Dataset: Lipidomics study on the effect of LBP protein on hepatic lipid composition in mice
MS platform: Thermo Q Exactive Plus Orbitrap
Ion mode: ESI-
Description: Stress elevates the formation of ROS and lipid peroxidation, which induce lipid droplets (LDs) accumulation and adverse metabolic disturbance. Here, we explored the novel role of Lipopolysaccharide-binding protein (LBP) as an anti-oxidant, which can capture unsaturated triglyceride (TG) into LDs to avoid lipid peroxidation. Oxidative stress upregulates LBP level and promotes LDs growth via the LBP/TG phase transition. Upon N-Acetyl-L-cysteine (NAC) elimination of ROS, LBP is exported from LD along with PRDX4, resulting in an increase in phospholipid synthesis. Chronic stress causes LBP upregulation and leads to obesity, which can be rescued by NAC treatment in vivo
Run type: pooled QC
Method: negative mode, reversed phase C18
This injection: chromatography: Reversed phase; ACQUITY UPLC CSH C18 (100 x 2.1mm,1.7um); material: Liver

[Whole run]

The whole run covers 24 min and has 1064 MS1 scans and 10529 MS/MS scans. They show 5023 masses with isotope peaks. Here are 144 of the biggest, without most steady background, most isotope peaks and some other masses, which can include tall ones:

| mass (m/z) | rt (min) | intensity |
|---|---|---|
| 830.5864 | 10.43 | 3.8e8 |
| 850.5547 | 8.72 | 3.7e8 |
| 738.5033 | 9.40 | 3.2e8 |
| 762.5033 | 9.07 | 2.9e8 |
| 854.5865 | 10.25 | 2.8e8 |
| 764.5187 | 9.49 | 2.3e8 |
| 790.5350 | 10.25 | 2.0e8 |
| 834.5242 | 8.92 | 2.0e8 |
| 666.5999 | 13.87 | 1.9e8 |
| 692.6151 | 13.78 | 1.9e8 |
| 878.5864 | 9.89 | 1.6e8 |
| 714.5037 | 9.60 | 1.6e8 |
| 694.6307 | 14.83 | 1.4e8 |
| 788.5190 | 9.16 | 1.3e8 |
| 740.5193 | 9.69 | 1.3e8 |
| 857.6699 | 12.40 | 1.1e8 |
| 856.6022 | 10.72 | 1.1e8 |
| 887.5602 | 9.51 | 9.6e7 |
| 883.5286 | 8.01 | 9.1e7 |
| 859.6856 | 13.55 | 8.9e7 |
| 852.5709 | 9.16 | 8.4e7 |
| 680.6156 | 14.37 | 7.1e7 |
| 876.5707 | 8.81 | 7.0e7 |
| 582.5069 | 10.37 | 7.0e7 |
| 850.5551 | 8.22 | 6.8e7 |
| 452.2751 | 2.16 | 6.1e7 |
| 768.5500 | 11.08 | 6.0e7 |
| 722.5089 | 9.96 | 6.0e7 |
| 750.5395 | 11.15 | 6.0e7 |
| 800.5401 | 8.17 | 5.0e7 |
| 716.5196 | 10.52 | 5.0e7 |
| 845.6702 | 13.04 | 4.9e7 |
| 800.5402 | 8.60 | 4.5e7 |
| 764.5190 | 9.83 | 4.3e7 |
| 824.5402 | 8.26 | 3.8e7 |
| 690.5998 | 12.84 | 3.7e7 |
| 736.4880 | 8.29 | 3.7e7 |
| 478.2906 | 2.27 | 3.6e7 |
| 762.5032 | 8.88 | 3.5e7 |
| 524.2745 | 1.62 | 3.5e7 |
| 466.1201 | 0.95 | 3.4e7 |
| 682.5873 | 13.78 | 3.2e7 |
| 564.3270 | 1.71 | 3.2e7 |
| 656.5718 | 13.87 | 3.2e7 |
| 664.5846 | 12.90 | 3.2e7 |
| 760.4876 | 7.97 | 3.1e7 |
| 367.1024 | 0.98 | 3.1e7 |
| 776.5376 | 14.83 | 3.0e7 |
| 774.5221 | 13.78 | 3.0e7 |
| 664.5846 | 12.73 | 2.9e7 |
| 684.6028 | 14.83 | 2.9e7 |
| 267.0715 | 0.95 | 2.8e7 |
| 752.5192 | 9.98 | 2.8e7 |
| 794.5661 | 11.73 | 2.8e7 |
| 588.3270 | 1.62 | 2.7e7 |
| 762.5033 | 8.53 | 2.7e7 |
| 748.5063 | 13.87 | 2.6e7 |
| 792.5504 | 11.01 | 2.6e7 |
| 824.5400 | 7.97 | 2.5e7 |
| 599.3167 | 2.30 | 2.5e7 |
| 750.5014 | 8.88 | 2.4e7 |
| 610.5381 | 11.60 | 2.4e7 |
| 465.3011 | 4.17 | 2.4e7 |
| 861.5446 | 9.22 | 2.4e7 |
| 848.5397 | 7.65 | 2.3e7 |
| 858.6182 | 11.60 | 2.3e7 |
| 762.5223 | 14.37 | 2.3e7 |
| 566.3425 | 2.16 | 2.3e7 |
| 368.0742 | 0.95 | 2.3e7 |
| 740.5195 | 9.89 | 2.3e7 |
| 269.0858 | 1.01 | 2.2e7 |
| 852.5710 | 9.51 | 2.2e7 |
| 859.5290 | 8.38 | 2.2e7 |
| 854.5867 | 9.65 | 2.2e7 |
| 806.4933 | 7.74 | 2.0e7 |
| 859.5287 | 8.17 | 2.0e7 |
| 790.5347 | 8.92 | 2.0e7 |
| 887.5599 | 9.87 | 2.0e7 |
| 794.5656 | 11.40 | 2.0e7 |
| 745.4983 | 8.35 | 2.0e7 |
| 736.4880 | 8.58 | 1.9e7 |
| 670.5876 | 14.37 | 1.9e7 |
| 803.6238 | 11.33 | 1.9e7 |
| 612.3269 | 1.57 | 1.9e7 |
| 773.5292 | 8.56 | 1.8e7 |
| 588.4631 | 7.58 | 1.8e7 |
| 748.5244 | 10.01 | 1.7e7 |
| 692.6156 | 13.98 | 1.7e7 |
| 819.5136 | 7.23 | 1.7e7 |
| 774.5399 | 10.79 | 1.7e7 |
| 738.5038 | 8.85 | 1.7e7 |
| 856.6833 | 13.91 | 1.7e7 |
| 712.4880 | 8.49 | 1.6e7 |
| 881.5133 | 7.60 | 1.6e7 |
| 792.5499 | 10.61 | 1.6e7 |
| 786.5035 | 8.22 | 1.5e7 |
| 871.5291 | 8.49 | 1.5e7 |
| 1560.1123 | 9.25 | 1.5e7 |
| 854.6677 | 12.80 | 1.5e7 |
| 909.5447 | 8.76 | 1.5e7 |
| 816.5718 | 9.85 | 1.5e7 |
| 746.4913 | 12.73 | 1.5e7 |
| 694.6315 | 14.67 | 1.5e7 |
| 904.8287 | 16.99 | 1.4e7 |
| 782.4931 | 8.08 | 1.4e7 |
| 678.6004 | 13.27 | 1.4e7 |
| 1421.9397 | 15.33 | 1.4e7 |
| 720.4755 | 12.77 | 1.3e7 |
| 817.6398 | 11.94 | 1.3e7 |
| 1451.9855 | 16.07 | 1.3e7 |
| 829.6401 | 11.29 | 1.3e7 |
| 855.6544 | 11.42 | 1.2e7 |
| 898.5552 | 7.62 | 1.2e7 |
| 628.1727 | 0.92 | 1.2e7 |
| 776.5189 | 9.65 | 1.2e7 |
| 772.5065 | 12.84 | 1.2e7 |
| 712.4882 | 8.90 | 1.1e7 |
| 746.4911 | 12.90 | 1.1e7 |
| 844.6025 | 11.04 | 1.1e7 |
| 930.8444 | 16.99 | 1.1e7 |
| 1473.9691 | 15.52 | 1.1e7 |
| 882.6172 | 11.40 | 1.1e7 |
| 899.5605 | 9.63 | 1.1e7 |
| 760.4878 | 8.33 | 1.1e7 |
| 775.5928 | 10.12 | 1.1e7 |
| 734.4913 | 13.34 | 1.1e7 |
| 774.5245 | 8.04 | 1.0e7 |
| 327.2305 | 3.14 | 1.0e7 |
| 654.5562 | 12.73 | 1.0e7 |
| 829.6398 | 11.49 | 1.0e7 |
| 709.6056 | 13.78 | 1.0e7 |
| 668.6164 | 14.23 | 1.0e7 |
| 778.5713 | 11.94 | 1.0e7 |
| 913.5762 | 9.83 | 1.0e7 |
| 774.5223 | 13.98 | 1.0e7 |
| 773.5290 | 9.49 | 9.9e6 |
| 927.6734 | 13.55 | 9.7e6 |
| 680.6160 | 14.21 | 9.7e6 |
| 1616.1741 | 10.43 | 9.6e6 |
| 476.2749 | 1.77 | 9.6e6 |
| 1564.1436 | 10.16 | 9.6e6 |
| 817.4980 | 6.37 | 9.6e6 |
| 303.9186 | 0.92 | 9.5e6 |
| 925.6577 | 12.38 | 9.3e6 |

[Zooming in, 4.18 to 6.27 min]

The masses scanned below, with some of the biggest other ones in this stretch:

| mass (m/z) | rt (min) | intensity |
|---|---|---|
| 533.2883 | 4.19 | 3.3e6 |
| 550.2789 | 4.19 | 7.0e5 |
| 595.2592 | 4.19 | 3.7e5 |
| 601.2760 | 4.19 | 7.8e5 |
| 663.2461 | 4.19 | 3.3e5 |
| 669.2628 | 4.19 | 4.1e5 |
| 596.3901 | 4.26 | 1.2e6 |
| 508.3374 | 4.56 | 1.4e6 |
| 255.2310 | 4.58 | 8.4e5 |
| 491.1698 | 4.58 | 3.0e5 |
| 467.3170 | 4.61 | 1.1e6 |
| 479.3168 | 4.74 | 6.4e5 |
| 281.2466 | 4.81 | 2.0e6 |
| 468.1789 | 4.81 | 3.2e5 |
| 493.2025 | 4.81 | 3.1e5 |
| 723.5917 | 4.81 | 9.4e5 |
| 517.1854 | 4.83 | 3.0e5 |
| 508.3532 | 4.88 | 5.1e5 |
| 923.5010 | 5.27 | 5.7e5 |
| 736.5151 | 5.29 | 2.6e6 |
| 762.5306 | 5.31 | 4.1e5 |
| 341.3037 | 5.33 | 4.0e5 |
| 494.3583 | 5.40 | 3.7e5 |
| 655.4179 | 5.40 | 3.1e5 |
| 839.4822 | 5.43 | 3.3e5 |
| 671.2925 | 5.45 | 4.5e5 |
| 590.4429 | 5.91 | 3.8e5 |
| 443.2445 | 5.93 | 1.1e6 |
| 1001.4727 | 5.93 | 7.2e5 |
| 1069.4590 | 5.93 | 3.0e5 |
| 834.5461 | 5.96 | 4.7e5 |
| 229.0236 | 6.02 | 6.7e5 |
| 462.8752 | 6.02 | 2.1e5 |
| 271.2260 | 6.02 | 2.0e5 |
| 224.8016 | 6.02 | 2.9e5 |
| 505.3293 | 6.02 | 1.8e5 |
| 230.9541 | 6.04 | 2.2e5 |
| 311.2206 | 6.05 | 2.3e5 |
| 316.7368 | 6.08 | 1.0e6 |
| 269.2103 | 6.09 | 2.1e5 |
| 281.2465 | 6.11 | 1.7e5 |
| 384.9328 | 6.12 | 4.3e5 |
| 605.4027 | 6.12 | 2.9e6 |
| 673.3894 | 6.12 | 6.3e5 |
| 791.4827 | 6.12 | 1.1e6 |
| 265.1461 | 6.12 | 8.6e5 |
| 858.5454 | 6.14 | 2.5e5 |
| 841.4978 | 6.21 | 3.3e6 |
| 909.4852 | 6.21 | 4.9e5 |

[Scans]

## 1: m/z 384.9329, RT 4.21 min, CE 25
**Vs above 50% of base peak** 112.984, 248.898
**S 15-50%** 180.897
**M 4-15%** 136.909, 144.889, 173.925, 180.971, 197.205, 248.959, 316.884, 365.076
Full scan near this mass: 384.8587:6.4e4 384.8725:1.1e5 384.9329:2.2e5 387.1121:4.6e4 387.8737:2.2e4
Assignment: Reads as inorganic or metal-containing ion. Confidence 0.80.

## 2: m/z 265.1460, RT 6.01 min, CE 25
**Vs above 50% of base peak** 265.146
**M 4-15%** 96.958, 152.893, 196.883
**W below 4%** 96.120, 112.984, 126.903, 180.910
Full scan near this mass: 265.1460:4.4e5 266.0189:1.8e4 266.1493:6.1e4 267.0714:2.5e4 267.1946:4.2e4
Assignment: Reads as inorganic or metal-containing ion. Confidence 0.80.

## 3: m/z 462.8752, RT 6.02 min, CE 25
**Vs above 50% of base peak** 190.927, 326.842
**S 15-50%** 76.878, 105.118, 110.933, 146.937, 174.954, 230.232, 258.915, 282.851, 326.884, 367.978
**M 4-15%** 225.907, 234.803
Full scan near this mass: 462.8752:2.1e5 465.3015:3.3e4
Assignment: Reads as inorganic or metal-containing ion. Confidence 0.80.

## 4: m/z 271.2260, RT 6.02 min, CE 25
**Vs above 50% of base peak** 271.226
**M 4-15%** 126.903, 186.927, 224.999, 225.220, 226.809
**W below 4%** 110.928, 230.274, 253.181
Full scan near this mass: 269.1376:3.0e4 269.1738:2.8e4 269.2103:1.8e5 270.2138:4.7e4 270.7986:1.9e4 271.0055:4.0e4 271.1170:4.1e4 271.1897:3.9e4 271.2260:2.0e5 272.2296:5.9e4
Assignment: Best ion formula, uncertain: C16H31O3-.

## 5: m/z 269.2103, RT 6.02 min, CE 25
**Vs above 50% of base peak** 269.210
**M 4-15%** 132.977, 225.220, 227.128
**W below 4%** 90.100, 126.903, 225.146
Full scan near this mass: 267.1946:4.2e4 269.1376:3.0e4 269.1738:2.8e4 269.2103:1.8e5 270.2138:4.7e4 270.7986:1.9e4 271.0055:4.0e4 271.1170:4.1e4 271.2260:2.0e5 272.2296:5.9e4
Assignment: The ion is C16H29O3-. This scan alone may not settle the call.

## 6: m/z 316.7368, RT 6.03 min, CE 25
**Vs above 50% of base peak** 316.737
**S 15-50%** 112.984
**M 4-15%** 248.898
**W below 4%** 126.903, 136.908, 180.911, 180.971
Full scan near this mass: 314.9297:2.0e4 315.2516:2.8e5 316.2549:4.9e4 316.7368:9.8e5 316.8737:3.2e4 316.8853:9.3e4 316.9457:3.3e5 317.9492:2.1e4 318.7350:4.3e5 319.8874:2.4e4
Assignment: Reads as inorganic or metal-containing ion. Confidence 0.80.

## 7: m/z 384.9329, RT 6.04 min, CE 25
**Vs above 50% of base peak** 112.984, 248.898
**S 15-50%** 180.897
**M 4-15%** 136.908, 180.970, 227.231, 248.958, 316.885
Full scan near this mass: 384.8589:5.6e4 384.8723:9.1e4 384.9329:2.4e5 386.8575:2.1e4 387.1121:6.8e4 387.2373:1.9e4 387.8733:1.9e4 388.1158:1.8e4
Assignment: Reads as inorganic or metal-containing ion. Confidence 0.80.

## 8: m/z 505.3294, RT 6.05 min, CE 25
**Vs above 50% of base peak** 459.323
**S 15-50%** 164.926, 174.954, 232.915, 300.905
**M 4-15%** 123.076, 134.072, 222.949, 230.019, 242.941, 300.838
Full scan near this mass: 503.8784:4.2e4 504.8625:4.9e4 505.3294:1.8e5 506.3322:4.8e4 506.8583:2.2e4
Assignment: Best ion formula, uncertain: C33H45O4-. This scan alone may not settle the call. Confidence 0.86.
Assigned peaks: 459.323 C32H43O2- loss of CH2O2

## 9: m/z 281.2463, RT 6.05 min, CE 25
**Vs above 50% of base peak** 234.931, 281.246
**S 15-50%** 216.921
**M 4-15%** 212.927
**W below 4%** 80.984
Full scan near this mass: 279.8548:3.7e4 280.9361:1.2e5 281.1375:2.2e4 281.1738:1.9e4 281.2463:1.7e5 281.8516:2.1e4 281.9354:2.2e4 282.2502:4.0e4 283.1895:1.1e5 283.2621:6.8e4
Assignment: Reads as inorganic or metal-containing ion. Confidence 0.80.

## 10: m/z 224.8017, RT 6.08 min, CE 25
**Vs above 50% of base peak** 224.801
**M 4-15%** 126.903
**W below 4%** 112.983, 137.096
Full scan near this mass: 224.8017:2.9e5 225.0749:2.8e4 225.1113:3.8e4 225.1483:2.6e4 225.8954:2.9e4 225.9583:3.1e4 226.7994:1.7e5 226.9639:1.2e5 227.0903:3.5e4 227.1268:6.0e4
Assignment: Reads as inorganic or metal-containing ion. This scan alone may not settle the call. Confidence 0.78.

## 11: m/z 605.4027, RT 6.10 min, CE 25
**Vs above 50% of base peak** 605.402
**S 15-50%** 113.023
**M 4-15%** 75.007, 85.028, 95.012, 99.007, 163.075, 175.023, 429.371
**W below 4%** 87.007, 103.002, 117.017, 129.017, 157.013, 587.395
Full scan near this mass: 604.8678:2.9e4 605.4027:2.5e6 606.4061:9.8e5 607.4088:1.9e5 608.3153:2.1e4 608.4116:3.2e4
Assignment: Best ion formula, uncertain: C35H57O8-. This scan alone may not settle the call. Confidence 0.86.
Assigned peaks: 95.012 C5H3O2-; 103.002 C3H3O4-; 113.023 C5H5O3-; 117.017 C4H5O4-; 157.013 C6H5O5-; 163.075 C10H11O2-; 175.023 C6H7O6-; 429.371 C29H49O2-; 605.402 C35H57O8- precursor

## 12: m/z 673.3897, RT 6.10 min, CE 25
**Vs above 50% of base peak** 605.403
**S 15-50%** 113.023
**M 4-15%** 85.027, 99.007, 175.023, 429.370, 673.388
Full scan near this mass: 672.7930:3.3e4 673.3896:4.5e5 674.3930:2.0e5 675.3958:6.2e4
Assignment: Best ion formula, uncertain: C36H58NaO10-. This ion alone may not settle the call. Confidence 0.60.
Assigned peaks: 85.027 C2H6NaO2-; 99.007 C4H3O3-; 113.023 C5H5O3-; 175.023 C6H7O6-; 429.370 C29H49O2-; 605.403 C35H57O8- loss of CHNaO2; 673.388 C36H58NaO10- precursor

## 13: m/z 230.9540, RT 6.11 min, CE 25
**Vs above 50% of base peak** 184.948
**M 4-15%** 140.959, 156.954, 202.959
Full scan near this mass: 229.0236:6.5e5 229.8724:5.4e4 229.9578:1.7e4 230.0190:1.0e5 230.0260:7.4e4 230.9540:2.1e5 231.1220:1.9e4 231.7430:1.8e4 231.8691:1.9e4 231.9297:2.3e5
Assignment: Reads as inorganic or metal-containing ion. Confidence 0.80.

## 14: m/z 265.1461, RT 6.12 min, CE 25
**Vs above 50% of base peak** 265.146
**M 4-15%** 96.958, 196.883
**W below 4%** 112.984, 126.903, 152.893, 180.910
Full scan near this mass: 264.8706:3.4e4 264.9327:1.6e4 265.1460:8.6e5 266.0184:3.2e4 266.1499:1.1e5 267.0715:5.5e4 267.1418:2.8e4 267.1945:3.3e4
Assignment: Reads as inorganic or metal-containing ion. Confidence 0.80.

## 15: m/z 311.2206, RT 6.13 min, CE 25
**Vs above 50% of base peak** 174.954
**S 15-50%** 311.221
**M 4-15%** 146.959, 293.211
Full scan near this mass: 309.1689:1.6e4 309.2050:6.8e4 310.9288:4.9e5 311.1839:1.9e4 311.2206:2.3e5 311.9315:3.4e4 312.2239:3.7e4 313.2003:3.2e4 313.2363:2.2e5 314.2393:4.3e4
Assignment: Best ion formula, uncertain: C18H31O4-. Some main peaks are unassigned, so the spectrum may be mixed. The spectrum may be mixed.

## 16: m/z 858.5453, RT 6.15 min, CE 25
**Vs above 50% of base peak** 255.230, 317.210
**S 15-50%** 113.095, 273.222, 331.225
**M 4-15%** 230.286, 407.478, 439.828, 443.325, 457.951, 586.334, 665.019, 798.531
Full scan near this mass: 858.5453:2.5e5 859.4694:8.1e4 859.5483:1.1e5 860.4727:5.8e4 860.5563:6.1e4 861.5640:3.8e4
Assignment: A weak lead: PC 36:4;O2, C44H80NO10P, [M+HCOO]-. Confidence 0.62.
Assigned peaks: 113.095 C7H13O-; 255.230 C16H31O2-; 317.210 C20H29O3-; 331.225 C21H31O3-; 443.325 C25H48O4P-

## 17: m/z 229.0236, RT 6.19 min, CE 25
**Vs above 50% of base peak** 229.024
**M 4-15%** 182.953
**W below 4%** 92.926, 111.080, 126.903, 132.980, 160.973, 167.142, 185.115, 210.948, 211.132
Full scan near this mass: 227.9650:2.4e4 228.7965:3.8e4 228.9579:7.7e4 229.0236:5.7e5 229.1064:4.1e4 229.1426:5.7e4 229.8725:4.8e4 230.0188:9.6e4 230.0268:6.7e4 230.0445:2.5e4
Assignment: Reads as inorganic or metal-containing ion. Confidence 0.80.

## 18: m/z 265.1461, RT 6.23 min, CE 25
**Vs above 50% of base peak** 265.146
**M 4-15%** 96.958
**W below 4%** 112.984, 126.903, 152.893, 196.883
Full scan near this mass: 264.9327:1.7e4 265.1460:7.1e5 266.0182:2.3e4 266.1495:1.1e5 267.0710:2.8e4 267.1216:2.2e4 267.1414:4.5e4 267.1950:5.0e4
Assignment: Reads as inorganic or metal-containing ion. Confidence 0.80.

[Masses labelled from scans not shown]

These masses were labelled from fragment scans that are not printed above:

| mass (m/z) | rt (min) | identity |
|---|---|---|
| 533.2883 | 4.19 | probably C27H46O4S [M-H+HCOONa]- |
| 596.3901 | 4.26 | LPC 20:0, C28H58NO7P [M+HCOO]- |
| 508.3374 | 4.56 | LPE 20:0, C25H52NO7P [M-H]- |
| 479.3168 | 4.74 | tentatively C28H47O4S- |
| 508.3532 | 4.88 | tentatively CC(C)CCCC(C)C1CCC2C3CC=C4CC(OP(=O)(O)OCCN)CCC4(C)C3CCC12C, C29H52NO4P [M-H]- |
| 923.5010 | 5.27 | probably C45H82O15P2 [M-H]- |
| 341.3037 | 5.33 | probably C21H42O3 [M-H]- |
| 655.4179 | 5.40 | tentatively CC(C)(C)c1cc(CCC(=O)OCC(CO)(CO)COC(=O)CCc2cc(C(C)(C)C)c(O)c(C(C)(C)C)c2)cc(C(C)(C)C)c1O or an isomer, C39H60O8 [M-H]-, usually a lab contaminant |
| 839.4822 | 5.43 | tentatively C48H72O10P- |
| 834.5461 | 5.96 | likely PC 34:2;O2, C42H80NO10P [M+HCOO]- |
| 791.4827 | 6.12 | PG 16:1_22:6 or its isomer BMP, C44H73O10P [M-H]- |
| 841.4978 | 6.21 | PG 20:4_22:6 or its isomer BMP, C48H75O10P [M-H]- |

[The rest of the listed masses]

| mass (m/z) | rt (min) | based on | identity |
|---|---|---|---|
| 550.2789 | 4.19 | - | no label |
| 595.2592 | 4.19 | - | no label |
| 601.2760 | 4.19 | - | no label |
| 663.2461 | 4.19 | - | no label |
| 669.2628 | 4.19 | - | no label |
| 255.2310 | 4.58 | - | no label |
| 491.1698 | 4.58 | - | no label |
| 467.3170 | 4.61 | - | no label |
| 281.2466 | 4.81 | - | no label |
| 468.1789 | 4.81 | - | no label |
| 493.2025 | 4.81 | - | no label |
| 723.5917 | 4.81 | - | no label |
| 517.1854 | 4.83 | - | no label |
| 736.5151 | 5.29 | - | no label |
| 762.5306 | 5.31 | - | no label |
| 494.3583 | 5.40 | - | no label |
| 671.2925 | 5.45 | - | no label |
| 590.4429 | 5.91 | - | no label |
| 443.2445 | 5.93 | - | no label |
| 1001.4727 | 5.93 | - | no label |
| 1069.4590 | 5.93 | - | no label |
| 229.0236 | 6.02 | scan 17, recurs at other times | probably an inorganic or metal-containing ion (perhaps background, or a peak's tail) |
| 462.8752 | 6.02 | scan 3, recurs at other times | probably an inorganic or metal-containing ion (perhaps background, or a peak's tail) |
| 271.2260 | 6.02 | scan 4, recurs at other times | tentatively C16H31O3- (perhaps background, or a peak's tail) |
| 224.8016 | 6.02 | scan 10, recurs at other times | probably an inorganic or metal-containing ion (perhaps background, or a peak's tail) |
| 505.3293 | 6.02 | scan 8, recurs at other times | tentatively C33H45O4- (perhaps background, or a peak's tail) |
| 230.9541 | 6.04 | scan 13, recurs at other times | probably an inorganic or metal-containing ion (perhaps background, or a peak's tail) |
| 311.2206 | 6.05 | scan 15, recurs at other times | tentatively C18H31O4- (the spectrum may be mixed) (perhaps background, or a peak's tail) |
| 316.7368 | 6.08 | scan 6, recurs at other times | probably an inorganic or metal-containing ion (perhaps background, or a peak's tail) |
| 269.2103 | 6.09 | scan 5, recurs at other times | probably C16H29O3- (perhaps background, or a peak's tail) |
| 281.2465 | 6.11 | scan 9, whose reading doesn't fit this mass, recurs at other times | no label (perhaps background, or a peak's tail) |
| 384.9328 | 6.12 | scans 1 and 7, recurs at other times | probably an inorganic or metal-containing ion (perhaps background, or a peak's tail) |
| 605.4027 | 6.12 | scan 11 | tentatively C35H57O8- |
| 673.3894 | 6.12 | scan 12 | tentatively C36H58NaO10- |
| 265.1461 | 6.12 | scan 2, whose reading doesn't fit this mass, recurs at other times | no label (perhaps background, or a peak's tail) |
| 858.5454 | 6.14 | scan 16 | tentatively PC 36:4;O2, C44H80NO10P [M+HCOO]- |
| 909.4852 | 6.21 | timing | probably [M-H+HCOONa]- of the molecule that gives 841.4978 (PG 20:4_22:6 or its isomer BMP) |

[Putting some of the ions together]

- At 6.21 min, 2 masses probably come from one molecule, PG 20:4_22:6 or its isomer BMP (C48H75O10P): 841.4978 [M-H]- and 909.4852 [M-H+HCOONa]-.